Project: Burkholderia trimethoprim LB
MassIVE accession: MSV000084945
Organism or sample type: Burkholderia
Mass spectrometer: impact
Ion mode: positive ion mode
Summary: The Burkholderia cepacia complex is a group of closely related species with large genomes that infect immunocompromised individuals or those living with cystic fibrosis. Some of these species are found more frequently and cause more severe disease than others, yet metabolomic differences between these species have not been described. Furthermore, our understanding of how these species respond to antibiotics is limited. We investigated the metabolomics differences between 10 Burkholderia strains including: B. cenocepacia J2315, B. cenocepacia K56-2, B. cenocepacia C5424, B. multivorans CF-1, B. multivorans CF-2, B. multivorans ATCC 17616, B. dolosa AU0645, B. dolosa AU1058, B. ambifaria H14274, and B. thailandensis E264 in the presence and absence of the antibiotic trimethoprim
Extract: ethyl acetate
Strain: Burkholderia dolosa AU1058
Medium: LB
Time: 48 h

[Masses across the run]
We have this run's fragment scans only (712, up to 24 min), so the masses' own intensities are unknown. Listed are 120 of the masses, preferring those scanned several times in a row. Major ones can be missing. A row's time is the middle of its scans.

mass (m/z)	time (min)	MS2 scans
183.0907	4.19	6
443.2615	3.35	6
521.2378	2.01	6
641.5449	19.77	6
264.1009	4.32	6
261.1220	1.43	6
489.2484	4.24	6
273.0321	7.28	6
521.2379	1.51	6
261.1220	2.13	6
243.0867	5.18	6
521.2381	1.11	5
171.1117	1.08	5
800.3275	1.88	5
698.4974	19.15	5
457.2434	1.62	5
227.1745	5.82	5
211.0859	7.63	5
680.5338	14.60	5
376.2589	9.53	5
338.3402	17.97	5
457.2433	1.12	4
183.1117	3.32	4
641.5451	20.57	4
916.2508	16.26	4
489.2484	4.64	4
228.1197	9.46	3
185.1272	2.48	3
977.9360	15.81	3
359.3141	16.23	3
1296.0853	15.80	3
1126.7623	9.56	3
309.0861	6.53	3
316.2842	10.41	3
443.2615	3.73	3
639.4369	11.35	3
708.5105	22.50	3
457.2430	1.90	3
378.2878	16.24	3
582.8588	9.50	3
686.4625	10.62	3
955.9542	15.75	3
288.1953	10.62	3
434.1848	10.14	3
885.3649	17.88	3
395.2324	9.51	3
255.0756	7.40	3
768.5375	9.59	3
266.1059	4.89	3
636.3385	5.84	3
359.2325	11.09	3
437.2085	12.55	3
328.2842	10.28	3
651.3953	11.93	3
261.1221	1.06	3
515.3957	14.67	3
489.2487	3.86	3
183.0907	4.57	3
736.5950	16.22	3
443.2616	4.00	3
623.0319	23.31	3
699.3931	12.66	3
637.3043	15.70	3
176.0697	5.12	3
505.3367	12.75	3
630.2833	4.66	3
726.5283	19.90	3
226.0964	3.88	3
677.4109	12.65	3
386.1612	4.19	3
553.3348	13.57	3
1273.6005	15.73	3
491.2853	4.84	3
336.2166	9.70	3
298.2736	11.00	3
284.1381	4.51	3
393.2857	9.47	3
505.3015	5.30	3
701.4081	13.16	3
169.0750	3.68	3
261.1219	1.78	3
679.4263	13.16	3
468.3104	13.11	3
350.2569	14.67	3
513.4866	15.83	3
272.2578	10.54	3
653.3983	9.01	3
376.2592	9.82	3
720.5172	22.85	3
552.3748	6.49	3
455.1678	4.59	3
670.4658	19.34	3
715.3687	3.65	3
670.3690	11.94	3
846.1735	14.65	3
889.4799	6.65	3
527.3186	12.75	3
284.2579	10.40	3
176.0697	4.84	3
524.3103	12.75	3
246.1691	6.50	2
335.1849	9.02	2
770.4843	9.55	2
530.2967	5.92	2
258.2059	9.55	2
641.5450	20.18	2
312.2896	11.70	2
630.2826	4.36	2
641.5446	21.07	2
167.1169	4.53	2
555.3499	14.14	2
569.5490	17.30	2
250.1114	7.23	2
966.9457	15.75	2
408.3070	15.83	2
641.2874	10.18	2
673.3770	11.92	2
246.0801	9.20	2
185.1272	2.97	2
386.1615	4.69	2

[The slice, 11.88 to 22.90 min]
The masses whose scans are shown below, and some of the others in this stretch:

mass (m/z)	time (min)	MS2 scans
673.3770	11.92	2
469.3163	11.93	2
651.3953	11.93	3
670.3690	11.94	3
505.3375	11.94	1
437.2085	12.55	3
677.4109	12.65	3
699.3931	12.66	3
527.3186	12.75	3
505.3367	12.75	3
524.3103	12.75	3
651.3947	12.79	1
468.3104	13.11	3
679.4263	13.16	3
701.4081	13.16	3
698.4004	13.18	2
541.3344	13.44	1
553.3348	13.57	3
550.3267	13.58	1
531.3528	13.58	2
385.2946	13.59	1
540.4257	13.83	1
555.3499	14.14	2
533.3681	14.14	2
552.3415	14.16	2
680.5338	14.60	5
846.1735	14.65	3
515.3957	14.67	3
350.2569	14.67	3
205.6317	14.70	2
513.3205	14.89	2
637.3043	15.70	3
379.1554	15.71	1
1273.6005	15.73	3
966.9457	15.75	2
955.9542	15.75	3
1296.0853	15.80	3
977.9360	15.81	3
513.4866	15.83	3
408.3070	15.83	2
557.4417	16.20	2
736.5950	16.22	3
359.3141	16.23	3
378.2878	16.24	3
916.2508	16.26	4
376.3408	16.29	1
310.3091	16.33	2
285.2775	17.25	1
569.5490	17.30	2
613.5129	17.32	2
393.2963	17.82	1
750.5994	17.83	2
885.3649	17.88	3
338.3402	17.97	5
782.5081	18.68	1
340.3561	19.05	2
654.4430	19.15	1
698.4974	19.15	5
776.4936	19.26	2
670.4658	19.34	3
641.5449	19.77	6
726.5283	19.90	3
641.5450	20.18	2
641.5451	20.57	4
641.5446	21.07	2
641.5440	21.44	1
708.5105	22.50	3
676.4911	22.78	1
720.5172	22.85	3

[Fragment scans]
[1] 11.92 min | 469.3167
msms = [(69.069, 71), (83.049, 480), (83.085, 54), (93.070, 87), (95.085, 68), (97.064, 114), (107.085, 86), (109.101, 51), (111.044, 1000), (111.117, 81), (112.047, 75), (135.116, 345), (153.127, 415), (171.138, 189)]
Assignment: Ion formula C26H45O7+; adduct and structure open. Estimated probability 0.96.
Peak assignments: 69.069 = C5H9+; 83.049 = C5H7O+; 83.085 = C6H11+; 93.070 = C7H9+; 95.085 = C7H11+; 97.064 = C6H9O+; 107.085 = C8H11+; 109.101 = C8H13+; 111.044 = C6H7O2+; 111.117 = C8H15+; 135.116 = C10H15+; 153.127 = C10H17O+; 171.138 = C10H19O2+

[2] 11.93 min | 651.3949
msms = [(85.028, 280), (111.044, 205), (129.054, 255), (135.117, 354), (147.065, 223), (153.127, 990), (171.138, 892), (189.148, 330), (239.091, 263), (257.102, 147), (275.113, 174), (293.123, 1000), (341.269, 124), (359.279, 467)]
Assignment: [M+H]+ of C32H58O13; a weak lead is Rha-Rha-C10-C10, CCCCCCCC(CC(=O)O)OC(=O)CC(CCCCCCC)OC1OC(C)C(O)C(O)C1OC1OC(C)C(O)C(O)C1O or something close to it. Estimated probability 0.51. Likely class: Fatty Acyls.
Candidates for C32H58O13 [M+H]+, with the chance of each: Rha-Rha-C10-C10, CCCCCCCC(CC(=O)O)OC(=O)CC(CCCCCCC)OC1OC(C)C(O)C(O)C1OC1OC(C)C(O)C(O)C1O 45%; CCCCCCCC(CC(=O)O)OC(=O)CC(CCCCCCC)OC1OC(C)C(O)C(OC2OC(C)C(O)C(O)C2O)C1O 8%; other 47%
Peak assignments: 85.028 = C4H5O2+; 111.044 = C6H7O2+; 129.054 = C6H9O3+; 135.117 = C10H15+; 147.065 = C6H11O4+; 153.127 = C10H17O+; 171.138 = C10H19O2+; 189.148 = C10H21O3+; 239.091 = C12H15O5+; 257.102 = C12H17O6+; 275.113 = C12H19O7+; 293.123 = C12H21O8+; 341.269 = C20H37O4+; 359.279 = C20H39O5+

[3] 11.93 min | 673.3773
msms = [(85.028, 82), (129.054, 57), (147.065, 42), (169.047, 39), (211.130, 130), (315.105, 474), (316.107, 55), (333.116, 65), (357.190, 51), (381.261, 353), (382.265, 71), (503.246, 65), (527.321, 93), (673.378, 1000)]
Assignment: Elutes with scan 2, and together they fit one molecule, C32H58O13, as [M+H]+ there and [M+Na]+ here. [M+Na]+ of C32H58O13; a weak lead is Rha-Rha-C10-C10, CCCCCCCC(CC(=O)O)OC(=O)CC(CCCCCCC)OC1OC(C)C(O)C(O)C1OC1OC(C)C(O)C(O)C1O or something close to it. Estimated probability 0.65. Likely class: Fatty Acyls.
Peak assignments: 85.028 = C4H5O2+; 129.054 = C6H9O3+; 147.065 = C6H11O4+; 169.047 = C6H10NaO4+; 211.130 = C10H20NaO3+; 673.378 = precursor

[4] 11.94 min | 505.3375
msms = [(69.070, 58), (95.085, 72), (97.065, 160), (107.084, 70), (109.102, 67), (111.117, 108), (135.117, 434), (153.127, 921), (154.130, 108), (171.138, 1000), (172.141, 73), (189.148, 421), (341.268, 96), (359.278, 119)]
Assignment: Ion C26H49O9+, likely [M+H]+ of C26H48O9; structure open. Estimated probability 0.97. Likely class: Fatty Acyls.
Peak assignments: 69.070 = C5H9+; 95.085 = C7H11+; 97.065 = C6H9O+; 107.084 = C8H11+; 109.102 = C8H13+; 111.117 = C8H15+; 135.117 = C10H15+; 153.127 = C10H17O+; 171.138 = C10H19O2+; 189.148 = C10H21O3+; 341.268 = C20H37O4+; 359.278 = C20H39O5+

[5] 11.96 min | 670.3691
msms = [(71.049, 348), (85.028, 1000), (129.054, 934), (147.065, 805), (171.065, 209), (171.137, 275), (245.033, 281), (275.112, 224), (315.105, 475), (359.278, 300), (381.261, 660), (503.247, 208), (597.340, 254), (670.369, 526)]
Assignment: Low-mass fragments fit 85.028 C4H5O2+.

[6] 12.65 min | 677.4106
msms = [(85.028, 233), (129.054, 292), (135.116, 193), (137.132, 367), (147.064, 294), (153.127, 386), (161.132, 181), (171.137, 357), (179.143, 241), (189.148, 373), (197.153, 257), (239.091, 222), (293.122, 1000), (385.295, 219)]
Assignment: Ion C34H61O13+, likely [M+H]+ of C34H60O13; structure open. Estimated probability 0.80. Likely class: Fatty Acyls.
Candidates for C34H60O13 [M+H]+, with the chance of each: CCCCCCCC=CC(CC(=O)O)OC(=O)CC(CCCCCCC)OC1OC(C)C(O)C(O)C1OC1OC(C)C(O)C(O)C1O (in silico) 10%; CCCCCC=CCCC(CC(=O)OC(CCCCCCC)CC(=O)O)OC1OC(C)C(O)C(O)C1OC1OC(C)C(O)C(O)C1O 3%; other 87%
Peak assignments: 85.028 = C4H5O2+; 129.054 = C6H9O3+; 135.116 = C10H15+; 137.132 = C10H17+; 147.064 = C6H11O4+; 153.127 = C10H17O+; 161.132 = C12H17+; 171.137 = C10H19O2+; 179.143 = C12H19O+; 189.148 = C10H21O3+; 197.153 = C12H21O2+; 239.091 = C12H15O5+; 293.122 = C12H21O8+; 385.295 = C22H41O5+

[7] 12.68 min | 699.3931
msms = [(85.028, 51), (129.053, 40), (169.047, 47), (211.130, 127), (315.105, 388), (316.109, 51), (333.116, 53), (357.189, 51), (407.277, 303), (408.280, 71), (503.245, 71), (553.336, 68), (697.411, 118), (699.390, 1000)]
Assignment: Comes out with scan 6, and the two masses fit one molecule, C34H60O13, as [M+H]+ there and [M+Na]+ here. The ion is then C34H60NaO13+.
Candidates for C34H60O13 [M+Na]+, with the chance of each: CCCCCCCC=CC(CC(=O)O)OC(=O)CC(CCCCCCC)OC1OC(C)C(O)C(O)C1OC1OC(C)C(O)C(O)C1O (in silico) 12%; other 88%
Peak assignments: 85.028 = C4H5O2+; 129.053 = C6H9O3+; 169.047 = C6H10NaO4+; 211.130 = C10H20NaO3+; 699.390 = precursor

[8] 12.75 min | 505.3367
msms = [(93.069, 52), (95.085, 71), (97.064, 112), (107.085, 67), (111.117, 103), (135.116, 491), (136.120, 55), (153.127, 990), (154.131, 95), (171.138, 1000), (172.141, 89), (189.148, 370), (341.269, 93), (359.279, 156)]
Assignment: [M+H]+ of Rha-C10-C10 (C26H48O9); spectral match. CCCCCCCC(CC(=O)O)OC(=O)CC(CCCCCCC)OC1OC(C)C(O)C(O)C1O Stereochemistry is not determined. (Lipids and lipid-like molecules > Fatty Acyls).
Peak assignments: 93.069 = C7H9+; 95.085 = C7H11+; 97.064 = C6H9O+; 107.085 = C8H11+; 111.117 = C8H15+; 135.116 = C10H15+; 153.127 = C10H17O+; 171.138 = C10H19O2+; 189.148 = C10H21O3+; 341.269 = C20H37O4+; 359.279 = C20H39O5+

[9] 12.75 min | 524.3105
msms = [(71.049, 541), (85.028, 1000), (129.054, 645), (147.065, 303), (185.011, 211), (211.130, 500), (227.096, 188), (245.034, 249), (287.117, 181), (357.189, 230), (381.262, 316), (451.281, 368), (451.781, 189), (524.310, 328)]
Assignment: Low-mass fragments fit 85.028 C4H5O2+.

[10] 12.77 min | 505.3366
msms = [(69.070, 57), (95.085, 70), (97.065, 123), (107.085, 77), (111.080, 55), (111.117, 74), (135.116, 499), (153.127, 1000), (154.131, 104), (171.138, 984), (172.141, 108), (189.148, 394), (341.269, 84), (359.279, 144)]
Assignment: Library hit: Rha-C10-C10; C26H48O9; [M+H]+; CCCCCCCC(CC(=O)O)OC(=O)CC(CCCCCCC)OC1OC(C)C(O)C(O)C1O. Stereochemistry is not determined. Compound class: Lipids and lipid-like molecules / Fatty Acyls.
Peak assignments: 95.085 = C7H11+; 97.065 = C6H9O+; 107.085 = C8H11+; 111.080 = C7H11O+; 111.117 = C8H15+; 135.116 = C10H15+; 153.127 = C10H17O+; 171.138 = C10H19O2+; 189.148 = C10H21O3+; 341.269 = C20H37O4+; 359.279 = C20H39O5+

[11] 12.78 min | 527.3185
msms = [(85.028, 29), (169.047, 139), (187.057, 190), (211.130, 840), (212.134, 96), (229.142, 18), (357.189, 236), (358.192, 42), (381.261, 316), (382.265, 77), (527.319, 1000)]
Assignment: Appears at about the same time as scan 8, and the two masses fit one molecule, C26H48O9, as [M+H]+ there and [M+Na]+ here. Likely Rha-C10-C10, CCCCCCCC(CC(=O)O)OC(=O)CC(CCCCCCC)OC1OC(C)C(O)C(O)C1O or a close isomer (C26H48O9, [M+Na]+). Estimated probability 0.81. Likely class: Fatty Acyls.
Peak assignments: 169.047 = C6H10NaO4+; 187.057 = C6H12NaO5+; 211.130 = C10H20NaO3+; 527.319 = precursor

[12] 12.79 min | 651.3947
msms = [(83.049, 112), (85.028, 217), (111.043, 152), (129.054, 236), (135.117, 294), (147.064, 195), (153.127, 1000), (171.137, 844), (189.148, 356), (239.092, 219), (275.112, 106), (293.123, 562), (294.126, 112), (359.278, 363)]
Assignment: [M+H]+ of C32H58O13; a weak lead is Rha-Rha-C10-C10, CCCCCCCC(CC(=O)O)OC(=O)CC(CCCCCCC)OC1OC(C)C(O)C(O)C1OC1OC(C)C(O)C(O)C1O or something close to it. Estimated probability 0.51. Likely class: Fatty Acyls.
Candidates for C32H58O13 [M+H]+, with the chance of each: Rha-Rha-C10-C10, CCCCCCCC(CC(=O)O)OC(=O)CC(CCCCCCC)OC1OC(C)C(O)C(O)C1OC1OC(C)C(O)C(O)C1O 30%; CCCCCCCC(CC(=O)O)OC(=O)CC(CCCCCCC)OC1OC(C)C(O)C(OC2OC(C)C(O)C(O)C2O)C1O 8%; other 62%
Peak assignments: 83.049 = C5H7O+; 85.028 = C4H5O2+; 111.043 = C6H7O2+; 129.054 = C6H9O3+; 135.117 = C10H15+; 147.064 = C6H11O4+; 153.127 = C10H17O+; 171.137 = C10H19O2+; 189.148 = C10H21O3+; 239.092 = C12H15O5+; 275.112 = C12H19O7+; 293.123 = C12H21O8+; 359.278 = C20H39O5+

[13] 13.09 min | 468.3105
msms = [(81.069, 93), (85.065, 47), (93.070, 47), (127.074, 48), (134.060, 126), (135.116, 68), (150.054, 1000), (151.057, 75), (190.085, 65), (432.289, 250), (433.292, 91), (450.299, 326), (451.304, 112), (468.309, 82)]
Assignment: Ion C29H42NO4+, likely [M+H]+ of C29H41NO4; structure open. Estimated probability 0.91. Likely class: Prenol lipids.
Candidates for C29H41NO4 [M+H]+, with the chance of each: Xanthomonic acid, CC(=CCCC(C)=CCc1cc(C(=O)O)ccc1N)CCC=C(C)CCC=C(C)CCC(=O)O 48%; other 52%
Peak assignments: 81.069 = C6H9+; 85.065 = C5H9O+; 93.070 = C7H9+; 127.074 = C7H11O2+; 134.060 = C8H8NO+; 135.116 = C10H15+; 150.054 = C8H8NO2+; 190.085 = C11H12NO2+; 432.289 = C29H38NO2+ (loss of 2 H2O); 450.299 = C29H40NO3+ (loss of H2O); 468.309 = precursor

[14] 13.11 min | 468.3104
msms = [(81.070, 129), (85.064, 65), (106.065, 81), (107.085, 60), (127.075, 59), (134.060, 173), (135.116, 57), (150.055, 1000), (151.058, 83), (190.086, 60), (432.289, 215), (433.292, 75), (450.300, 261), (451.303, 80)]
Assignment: Ion C29H42NO4+, likely [M+H]+ of C29H41NO4; structure open. Estimated probability 0.91. Likely class: Prenol lipids.
Candidates for C29H41NO4 [M+H]+, with the chance of each: Xanthomonic acid, CC(=CCCC(C)=CCc1cc(C(=O)O)ccc1N)CCC=C(C)CCC=C(C)CCC(=O)O 48%; other 52%
Peak assignments: 81.070 = C6H9+; 85.064 = C5H9O+; 106.065 = C7H8N+; 107.085 = C8H11+; 127.075 = C7H11O2+; 134.060 = C8H8NO+; 135.116 = C10H15+; 150.055 = C8H8NO2+; 190.086 = C11H12NO2+; 432.289 = C29H38NO2+ (loss of 2 H2O); 450.300 = C29H40NO3+ (loss of H2O)

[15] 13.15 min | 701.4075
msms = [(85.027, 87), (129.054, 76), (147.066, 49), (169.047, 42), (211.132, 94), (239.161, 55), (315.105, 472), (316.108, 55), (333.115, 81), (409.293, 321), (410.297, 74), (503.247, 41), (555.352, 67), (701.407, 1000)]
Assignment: [M+Na]+ of C34H62O13; a weak lead is CCCCCCCCCC(CC(=O)O)OC(=O)CC(CCCCCCC)OC1OC(C)C(O)C(O)C1OC1OC(C)C(O)C(O)C1O or something close to it. Estimated probability 0.52. Likely class: Fatty Acyls.
Candidates for C34H62O13 [M+Na]+, with the chance of each: CCCCCCCCCC(CC(=O)O)OC(=O)CC(CCCCCCC)OC1OC(C)C(O)C(O)C1OC1OC(C)C(O)C(O)C1O 38%; other 62%
Peak assignments: 85.027 = C4H5O2+; 129.054 = C6H9O3+; 147.066 = C6H11O4+; 169.047 = C6H10NaO4+; 211.132 = C12H19O3+; 239.161 = C12H24NaO3+; 701.407 = precursor

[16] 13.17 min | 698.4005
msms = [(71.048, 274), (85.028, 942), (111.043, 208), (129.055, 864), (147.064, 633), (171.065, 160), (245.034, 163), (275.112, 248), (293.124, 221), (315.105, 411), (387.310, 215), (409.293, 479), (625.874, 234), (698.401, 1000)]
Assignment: Low-mass fragments fit 129.055 C6H9O3+, 85.028 C4H5O2+.

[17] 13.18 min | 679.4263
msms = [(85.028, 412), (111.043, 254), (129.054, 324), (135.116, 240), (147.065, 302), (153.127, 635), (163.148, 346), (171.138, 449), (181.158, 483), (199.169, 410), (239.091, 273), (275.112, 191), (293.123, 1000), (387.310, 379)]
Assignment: Appears at about the same time as scan 15, and together they fit one molecule, C34H62O13, as [M+Na]+ there and [M+H]+ here. From this scan alone: [M+H]+ of C34H62O13; a weak lead is CCCCCCCCCC(CC(=O)OC(CCCCCCC)CC(=O)O)OC1OC(C)C(O)C(O)C1OC1OC(C)C(O)C(O)C1O or something close to it. Estimated probability 0.52. Likely class: Fatty Acyls.
Candidates for C34H62O13 [M+H]+, with the chance of each: CCCCCCCCCC(CC(=O)OC(CCCCCCC)CC(=O)O)OC1OC(C)C(O)C(O)C1OC1OC(C)C(O)C(O)C1O 18%; CCCCCCCCCC(CC(=O)O)OC(=O)CC(CCCCCCC)OC1OC(C)C(O)C(O)C1OC1OC(C)C(O)C(O)C1O 14%; other 68%
Peak assignments: 85.028 = C4H5O2+; 111.043 = C6H7O2+; 129.054 = C6H9O3+; 135.116 = C10H15+; 147.065 = C6H11O4+; 153.127 = C10H17O+; 163.148 = C12H19+; 171.138 = C10H19O2+; 181.158 = C12H21O+; 199.169 = C12H23O2+; 239.091 = C12H15O5+; 275.112 = C12H19O7+; 293.123 = C12H21O8+; 387.310 = C22H43O5+

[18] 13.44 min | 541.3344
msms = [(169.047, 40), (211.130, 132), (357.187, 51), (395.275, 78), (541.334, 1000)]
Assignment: Ion C27H50NaO9+, likely [M+Na]+ of C27H50O9; structure open. Estimated probability 0.89.
Candidates for C27H50O9 [M+Na]+, with the chance of each: CCCCCCCCC(CC(=O)O)OC(=O)CC(CCCCCCC)OC1OC(C)C(O)C(O)C1O (in silico) 9%; CCCCCCCCC(CC(=O)OC(CCCCCCC)CC(=O)O)OC1OC(C)C(O)C(O)C1O 7%; other 84%
Peak assignments: 169.047 = C6H10NaO4+; 211.130 = C10H20NaO3+; 395.275 = C21H40NaO5+; 541.334 = precursor

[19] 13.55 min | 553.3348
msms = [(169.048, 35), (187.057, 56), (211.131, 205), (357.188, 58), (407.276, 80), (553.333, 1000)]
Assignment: Ion C28H50NaO9+, likely [M+Na]+ of C28H50O9; structure open. Estimated probability 0.97. Likely class: Fatty Acyls.
Candidates for C28H50O9 [M+Na]+, with the chance of each: CCCCCCC=CCC(CC(=O)OC(CCCCCCC)CC(=O)O)OC1OC(C)C(O)C(O)C1O 12%; CCCCCCCC=CC(CC(=O)O)OC(=O)CC(CCCCCCC)OC1OC(C)C(O)C(O)C1O (in silico) 11%; other 77%
Peak assignments: 169.048 = C8H9O4+; 187.057 = C6H12NaO5+; 407.276 = C22H40NaO5+; 553.333 = precursor

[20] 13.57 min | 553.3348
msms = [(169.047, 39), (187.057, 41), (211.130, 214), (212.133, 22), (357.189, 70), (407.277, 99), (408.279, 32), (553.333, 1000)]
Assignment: Ion C28H50NaO9+, likely [M+Na]+ of C28H50O9; structure open. Estimated probability 0.99. Likely class: Fatty Acyls.
Candidates for C28H50O9 [M+Na]+, with the chance of each: CCCCCCC=CCC(CC(=O)OC(CCCCCCC)CC(=O)O)OC1OC(C)C(O)C(O)C1O 12%; CCCCCCCC=CC(CC(=O)O)OC(=O)CC(CCCCCCC)OC1OC(C)C(O)C(O)C1O (in silico) 11%; other 77%
Peak assignments: 169.047 = C6H10NaO4+; 187.057 = C6H12NaO5+; 211.130 = C10H20NaO3+; 553.333 = precursor

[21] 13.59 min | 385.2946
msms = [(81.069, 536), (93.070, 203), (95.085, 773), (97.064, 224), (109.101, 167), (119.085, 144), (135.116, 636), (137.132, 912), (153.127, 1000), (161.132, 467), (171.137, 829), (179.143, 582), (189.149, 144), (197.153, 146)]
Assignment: Tentative composition C22H41O5+. Estimated probability 0.72.
Peak assignments: 81.069 = C6H9+; 93.070 = C7H9+; 95.085 = C7H11+; 97.064 = C6H9O+; 109.101 = C8H13+; 119.085 = C9H11+; 135.116 = C10H15+; 137.132 = C10H17+; 153.127 = C10H17O+; 161.132 = C12H17+; 171.137 = C10H19O2+; 179.143 = C12H19O+; 189.149 = C10H21O3+; 197.153 = C12H21O2+

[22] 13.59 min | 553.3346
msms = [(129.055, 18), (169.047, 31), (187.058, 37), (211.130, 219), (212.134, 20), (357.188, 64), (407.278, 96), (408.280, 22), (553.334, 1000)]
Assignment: Ion C28H50NaO9+, likely [M+Na]+ of C28H50O9; structure open. Estimated probability 0.99. Likely class: Fatty Acyls.
Candidates for C28H50O9 [M+Na]+, with the chance of each: CCCCCCC=CCC(CC(=O)OC(CCCCCCC)CC(=O)O)OC1OC(C)C(O)C(O)C1O 12%; CCCCCCCC=CC(CC(=O)O)OC(=O)CC(CCCCCCC)OC1OC(C)C(O)C(O)C1O (in silico) 11%; other 77%
Peak assignments: 129.055 = C6H9O3+; 169.047 = C6H10NaO4+; 187.058 = C6H12NaO5+; 211.130 = C10H20NaO3+; 553.334 = precursor

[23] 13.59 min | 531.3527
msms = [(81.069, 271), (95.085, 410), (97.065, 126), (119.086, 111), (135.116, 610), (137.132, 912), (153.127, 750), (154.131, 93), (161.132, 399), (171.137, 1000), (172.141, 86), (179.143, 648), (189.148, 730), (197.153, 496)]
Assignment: Comes out with scan 19, and together they fit one molecule, C28H50O9, as [M+Na]+ there and [M+H]+ here. The ion is then C28H51O9+.
Peak assignments: 81.069 = C6H9+; 95.085 = C7H11+; 97.065 = C6H9O+; 119.086 = C9H11+; 135.116 = C10H15+; 137.132 = C10H17+; 153.127 = C10H17O+; 161.132 = C12H17+; 171.137 = C10H19O2+; 179.143 = C12H19O+; 189.148 = C10H21O3+; 197.153 = C12H21O2+

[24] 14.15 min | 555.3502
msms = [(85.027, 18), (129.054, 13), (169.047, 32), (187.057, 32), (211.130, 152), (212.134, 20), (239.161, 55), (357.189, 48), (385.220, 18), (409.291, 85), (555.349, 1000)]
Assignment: [M+Na]+ of C28H52O9; a weak lead is CCCCCCCCCC(CC(=O)O)OC(=O)CC(CCCCCCC)OC1OC(C)C(O)C(O)C1O or something close to it. Estimated probability 0.52. Likely class: Fatty Acyls.
Candidates for C28H52O9 [M+Na]+, with the chance of each: CCCCCCCCCC(CC(=O)O)OC(=O)CC(CCCCCCC)OC1OC(C)C(O)C(O)C1O 40%; CCCCCCCCCC(CC(=O)OC(CCCCCCC)CC(=O)O)OC1OC(C)C(O)C(O)C1O 15%; other 45%
Peak assignments: 85.027 = C4H5O2+; 129.054 = C6H9O3+; 169.047 = C6H10NaO4+; 187.057 = C6H12NaO5+; 211.130 = C10H20NaO3+; 239.161 = C12H24NaO3+; 409.291 = C22H42NaO5+; 555.349 = precursor

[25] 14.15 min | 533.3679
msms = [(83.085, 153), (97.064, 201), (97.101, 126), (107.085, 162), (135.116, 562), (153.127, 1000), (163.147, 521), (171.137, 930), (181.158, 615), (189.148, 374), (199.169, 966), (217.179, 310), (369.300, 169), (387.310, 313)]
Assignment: Comes out with scan 24, and the two masses fit one molecule, C28H52O9, as [M+Na]+ there and [M+H]+ here. Without that clue: [M+H]+ of C28H52O9; a weak lead is CCCCCCCCCC(CC(=O)OC(CCCCCCC)CC(=O)O)OC1OC(C)C(O)C(O)C1O or something close to it. Estimated probability 0.52. Likely class: Fatty Acyls.
Candidates for C28H52O9 [M+H]+, with the chance of each: CCCCCCCCCC(CC(=O)OC(CCCCCCC)CC(=O)O)OC1OC(C)C(O)C(O)C1O 26%; CCCCCCCCCC(CC(=O)O)OC(=O)CC(CCCCCCC)OC1OC(C)C(O)C(O)C1O 18%; other 56%
Peak assignments: 83.085 = C6H11+; 97.064 = C6H9O+; 97.101 = C7H13+; 107.085 = C8H11+; 135.116 = C10H15+; 153.127 = C10H17O+; 163.147 = C12H19+; 171.137 = C10H19O2+; 181.158 = C12H21O+; 189.148 = C10H21O3+; 199.169 = C12H23O2+; 217.179 = C12H25O3+; 369.300 = C22H41O4+; 387.310 = C22H43O5+

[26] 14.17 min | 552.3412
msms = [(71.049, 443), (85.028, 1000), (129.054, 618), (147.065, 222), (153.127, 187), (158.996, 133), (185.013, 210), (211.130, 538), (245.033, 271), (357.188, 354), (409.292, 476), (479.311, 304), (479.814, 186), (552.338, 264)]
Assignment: Low-mass fragments fit 85.028 C4H5O2+.

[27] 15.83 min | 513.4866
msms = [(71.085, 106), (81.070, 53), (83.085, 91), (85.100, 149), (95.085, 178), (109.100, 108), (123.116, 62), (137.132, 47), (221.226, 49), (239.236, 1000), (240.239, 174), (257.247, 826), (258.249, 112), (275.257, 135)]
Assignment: Ion formula C32H65O4+; adduct and structure open. Estimated probability 1.00. Likely class: Fatty Acyls.
Peak assignments: 71.085 = C5H11+; 81.070 = C6H9+; 83.085 = C6H11+; 85.100 = C6H13+; 95.085 = C7H11+; 109.100 = C8H13+; 123.116 = C9H15+; 137.132 = C10H17+; 221.226 = C16H29+; 239.236 = C16H31O+; 257.247 = C16H33O2+; 275.257 = C16H35O3+

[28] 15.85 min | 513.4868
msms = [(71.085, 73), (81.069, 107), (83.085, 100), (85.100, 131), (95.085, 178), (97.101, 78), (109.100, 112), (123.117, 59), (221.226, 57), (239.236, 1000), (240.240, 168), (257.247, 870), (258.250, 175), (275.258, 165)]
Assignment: Ion formula C32H65O4+; adduct and structure open. Estimated probability 1.00. Likely class: Fatty Acyls.
Peak assignments: 71.085 = C5H11+; 81.069 = C6H9+; 83.085 = C6H11+; 85.100 = C6H13+; 95.085 = C7H11+; 97.101 = C7H13+; 109.100 = C8H13+; 123.117 = C9H15+; 221.226 = C16H29+; 239.236 = C16H31O+; 257.247 = C16H33O2+; 275.258 = C16H35O3+

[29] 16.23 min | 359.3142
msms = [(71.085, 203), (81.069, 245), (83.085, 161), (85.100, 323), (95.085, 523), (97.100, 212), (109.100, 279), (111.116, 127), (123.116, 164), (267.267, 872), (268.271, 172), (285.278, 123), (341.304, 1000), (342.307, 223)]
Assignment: C21H42O4, seen as [M+H]+: MG 18:0. Branching and the place of the chain on the backbone are not determined. Class: monoacylglycerol.
Peak assignments: 71.085 = C5H11+; 81.069 = C6H9+; 83.085 = C6H11+; 85.100 = C6H13+; 95.085 = C7H11+; 97.100 = C7H13+; 109.100 = C8H13+; 111.116 = C8H15+; 123.116 = C9H15+; 267.267 = C18H35O+ (loss of C3H8O3); 285.278 = C18H37O2+ (loss of C3H6O2); 341.304 = C21H41O3+ (loss of H2O)

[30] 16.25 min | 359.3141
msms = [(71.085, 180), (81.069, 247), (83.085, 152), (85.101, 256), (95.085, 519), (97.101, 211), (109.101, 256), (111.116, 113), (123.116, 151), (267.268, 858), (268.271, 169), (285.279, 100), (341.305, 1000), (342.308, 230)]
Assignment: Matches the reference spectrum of MG 18:0: C21H42O4, ion [M+H]+. The spectrum gives chain length, not branching or attachment site. (monoacylglycerol).
Peak assignments: 71.085 = C5H11+; 81.069 = C6H9+; 83.085 = C6H11+; 85.101 = C6H13+; 95.085 = C7H11+; 97.101 = C7H13+; 109.101 = C8H13+; 111.116 = C8H15+; 123.116 = C9H15+; 267.268 = C18H35O+ (loss of C3H8O3); 285.279 = C18H37O2+ (loss of C3H6O2); 341.305 = C21H41O3+ (loss of H2O)

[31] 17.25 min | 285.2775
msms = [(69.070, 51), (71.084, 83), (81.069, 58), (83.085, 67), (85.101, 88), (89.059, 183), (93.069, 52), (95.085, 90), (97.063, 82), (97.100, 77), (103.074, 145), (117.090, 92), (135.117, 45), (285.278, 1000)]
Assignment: [M+H]+ of C18H36O2; a weak lead is stearic acid, CCCCCCCCCCCCCCCCCC(=O)O or something close to it. Estimated probability 0.56. Likely class: Fatty Acyls.
Peak assignments: 69.070 = C5H9+; 71.084 = C5H11+; 81.069 = C6H9+; 83.085 = C6H11+; 85.101 = C6H13+; 93.069 = C7H9+; 95.085 = C7H11+; 97.063 = C6H9O+; 97.100 = C7H13+; 103.074 = C5H11O2+; 117.090 = C6H13O2+; 135.117 = C10H15+; 285.278 = precursor

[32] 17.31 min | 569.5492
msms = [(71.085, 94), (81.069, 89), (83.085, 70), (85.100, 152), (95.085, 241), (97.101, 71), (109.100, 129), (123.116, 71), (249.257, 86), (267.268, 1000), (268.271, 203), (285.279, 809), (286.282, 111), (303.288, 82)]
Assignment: Elutes with scan 31, and together they fit one molecule, C18H36O2, as [M+H]+ there and [2M+H]+ here. That would make the ion C36H73O4+.
Peak assignments: 71.085 = C5H11+; 81.069 = C6H9+; 83.085 = C6H11+; 85.100 = C6H13+; 95.085 = C7H11+; 97.101 = C7H13+; 109.100 = C8H13+; 123.116 = C9H15+; 249.257 = C18H33+; 267.268 = C18H35O+; 285.279 = C18H37O2+; 303.288 = C18H39O3+

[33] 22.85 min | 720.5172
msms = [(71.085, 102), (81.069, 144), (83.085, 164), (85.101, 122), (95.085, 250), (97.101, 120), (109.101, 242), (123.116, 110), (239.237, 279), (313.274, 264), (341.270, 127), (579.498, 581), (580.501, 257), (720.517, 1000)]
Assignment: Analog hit: PE 32:0 | [M+H]+ | delta +27.9949 | +CO. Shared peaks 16, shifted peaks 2. That gives C38H74NO9P ([M+H]+). The link is tentative.
Peak assignments: 71.085 = C5H11+; 81.069 = C6H9+; 83.085 = C6H11+; 85.101 = C6H13+; 95.085 = C7H11+; 97.101 = C7H13+; 109.101 = C8H13+; 123.116 = C9H15+; 239.237 = C16H31O+; 313.274 = C19H37O3+; 579.498 = C36H67O5+; 720.517 = precursor

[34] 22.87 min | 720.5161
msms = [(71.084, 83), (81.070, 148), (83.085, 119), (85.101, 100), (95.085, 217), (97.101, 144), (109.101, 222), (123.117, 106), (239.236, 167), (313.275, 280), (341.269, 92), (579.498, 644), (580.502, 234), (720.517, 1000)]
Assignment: Level 3: related to PE 32:0, with +CO (+27.9949 Da). 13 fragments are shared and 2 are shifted. Likely C38H74NO9P, observed as [M+H]+. The link is tentative.
Peak assignments: 71.084 = C5H11+; 81.070 = C6H9+; 83.085 = C6H11+; 85.101 = C6H13+; 95.085 = C7H11+; 97.101 = C7H13+; 109.101 = C8H13+; 123.117 = C9H15+; 239.236 = C16H31O+; 579.498 = C36H67O5+; 720.517 = precursor

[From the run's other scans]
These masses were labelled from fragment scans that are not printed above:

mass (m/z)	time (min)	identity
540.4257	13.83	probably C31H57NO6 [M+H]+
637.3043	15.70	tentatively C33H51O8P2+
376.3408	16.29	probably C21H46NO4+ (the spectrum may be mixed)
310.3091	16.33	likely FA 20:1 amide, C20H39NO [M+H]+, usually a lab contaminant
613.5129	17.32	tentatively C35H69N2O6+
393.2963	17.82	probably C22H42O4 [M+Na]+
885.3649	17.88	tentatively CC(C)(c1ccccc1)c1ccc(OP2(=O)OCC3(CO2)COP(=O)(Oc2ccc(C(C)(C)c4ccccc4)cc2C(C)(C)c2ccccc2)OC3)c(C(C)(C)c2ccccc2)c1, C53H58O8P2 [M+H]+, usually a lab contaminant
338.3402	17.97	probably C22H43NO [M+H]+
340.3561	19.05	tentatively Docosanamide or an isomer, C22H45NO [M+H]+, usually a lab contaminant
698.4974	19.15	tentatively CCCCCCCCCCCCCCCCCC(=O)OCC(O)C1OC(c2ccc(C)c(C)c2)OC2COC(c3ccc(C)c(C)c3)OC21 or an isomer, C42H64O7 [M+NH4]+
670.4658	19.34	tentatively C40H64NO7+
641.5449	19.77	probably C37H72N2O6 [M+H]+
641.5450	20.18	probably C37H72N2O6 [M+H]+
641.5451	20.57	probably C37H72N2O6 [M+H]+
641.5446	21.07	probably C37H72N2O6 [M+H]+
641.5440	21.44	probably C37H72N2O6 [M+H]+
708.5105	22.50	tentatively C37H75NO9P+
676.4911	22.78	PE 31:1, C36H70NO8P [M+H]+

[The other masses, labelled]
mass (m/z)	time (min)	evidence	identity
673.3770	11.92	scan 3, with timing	probably [M+Na]+ of the molecule that gives 651.3953 (tentatively Rha-Rha-C10-C10 or an isomer)
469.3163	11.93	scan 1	C26H45O7+
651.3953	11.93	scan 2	tentatively Rha-Rha-C10-C10 or an isomer, C32H58O13 [M+H]+
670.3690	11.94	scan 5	unlabelled
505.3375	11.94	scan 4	probably C26H48O9 [M+H]+
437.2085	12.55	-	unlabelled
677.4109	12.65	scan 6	probably C34H60O13 [M+H]+
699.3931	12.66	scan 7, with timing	probably [M+Na]+ of the molecule that gives 677.4109 (C34H60O13)
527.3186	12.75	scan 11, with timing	probably [M+Na]+ of the molecule that gives 505.3367 (putatively Rha-C10-C10 or an isomer)
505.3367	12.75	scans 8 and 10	putatively Rha-C10-C10 or an isomer, C26H48O9 [M+H]+
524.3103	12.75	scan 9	unlabelled
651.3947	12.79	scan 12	tentatively Rha-Rha-C10-C10 or an isomer, C32H58O13 [M+H]+
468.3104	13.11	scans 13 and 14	probably C29H41NO4 [M+H]+
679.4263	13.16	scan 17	tentatively CCCCCCCCCC(CC(=O)OC(CCCCCCC)CC(=O)O)OC1OC(C)C(O)C(O)C1OC1OC(C)C(O)C(O)C1O or an isomer, C34H62O13 [M+H]+
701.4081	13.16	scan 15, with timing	tentatively CCCCCCCCCC(CC(=O)O)OC(=O)CC(CCCCCCC)OC1OC(C)C(O)C(O)C1OC1OC(C)C(O)C(O)C1O or an isomer, C34H62O13 [M+Na]+, though it may just be [M+Na]+ of the molecule that gives 679.4263 (C34H62O13)
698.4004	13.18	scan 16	unlabelled
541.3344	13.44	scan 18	probably C27H50O9 [M+Na]+
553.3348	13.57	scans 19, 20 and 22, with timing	probably [M+Na]+ of the molecule that gives 531.3528 (C28H50O9)
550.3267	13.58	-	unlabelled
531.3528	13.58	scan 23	probably C28H50O9 [M+H]+
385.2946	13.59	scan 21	tentatively C22H41O5+
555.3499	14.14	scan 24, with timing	tentatively CCCCCCCCCC(CC(=O)O)OC(=O)CC(CCCCCCC)OC1OC(C)C(O)C(O)C1O or an isomer, C28H52O9 [M+Na]+, though it may just be [M+Na]+ of the molecule that gives 533.3681 (C28H52O9)
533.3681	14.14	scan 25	tentatively CCCCCCCCCC(CC(=O)OC(CCCCCCC)CC(=O)O)OC1OC(C)C(O)C(O)C1O or an isomer, C28H52O9 [M+H]+
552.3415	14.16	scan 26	unlabelled
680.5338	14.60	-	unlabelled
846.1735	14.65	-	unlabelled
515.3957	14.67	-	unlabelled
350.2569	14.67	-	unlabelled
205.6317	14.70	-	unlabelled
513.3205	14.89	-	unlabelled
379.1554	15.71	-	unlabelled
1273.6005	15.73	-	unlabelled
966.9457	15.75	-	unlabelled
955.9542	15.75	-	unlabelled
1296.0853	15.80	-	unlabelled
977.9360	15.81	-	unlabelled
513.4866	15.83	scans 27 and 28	C32H65O4+
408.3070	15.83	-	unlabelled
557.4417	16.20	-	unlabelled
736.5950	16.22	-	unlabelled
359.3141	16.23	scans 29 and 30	putatively MG 18:0, C21H42O4 [M+H]+
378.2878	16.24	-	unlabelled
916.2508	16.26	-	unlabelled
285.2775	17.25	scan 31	tentatively stearic acid or an isomer, C18H36O2 [M+H]+
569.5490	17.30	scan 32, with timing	probably [2M+H]+ of the molecule that gives 285.2775 (tentatively stearic acid or an isomer)
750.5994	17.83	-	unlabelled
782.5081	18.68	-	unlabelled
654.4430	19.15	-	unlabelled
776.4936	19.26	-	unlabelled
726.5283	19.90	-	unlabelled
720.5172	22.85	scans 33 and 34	probably C38H74NO9P [M+H]+

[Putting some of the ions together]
- At 11.93 min, 2 masses probably come from one molecule, tentatively Rha-Rha-C10-C10 or an isomer (C32H58O13): 651.3953 [M+H]+ and 673.3770 [M+Na]+.
- At 12.65 min, 2 masses probably come from one molecule, C34H60O13: 677.4109 [M+H]+ and 699.3931 [M+Na]+.
- At 12.75 min, 2 masses probably come from one molecule, putatively Rha-C10-C10 or an isomer (C26H48O9): 505.3367 [M+H]+ and 527.3186 [M+Na]+.
- At 13.58 min, 2 masses probably come from one molecule, C28H50O9: 531.3528 [M+H]+ and 553.3348 [M+Na]+.
- At 17.25 min, 2 masses probably come from one molecule, tentatively stearic acid or an isomer (C18H36O2): 285.2775 [M+H]+ and 569.5490 [2M+H]+.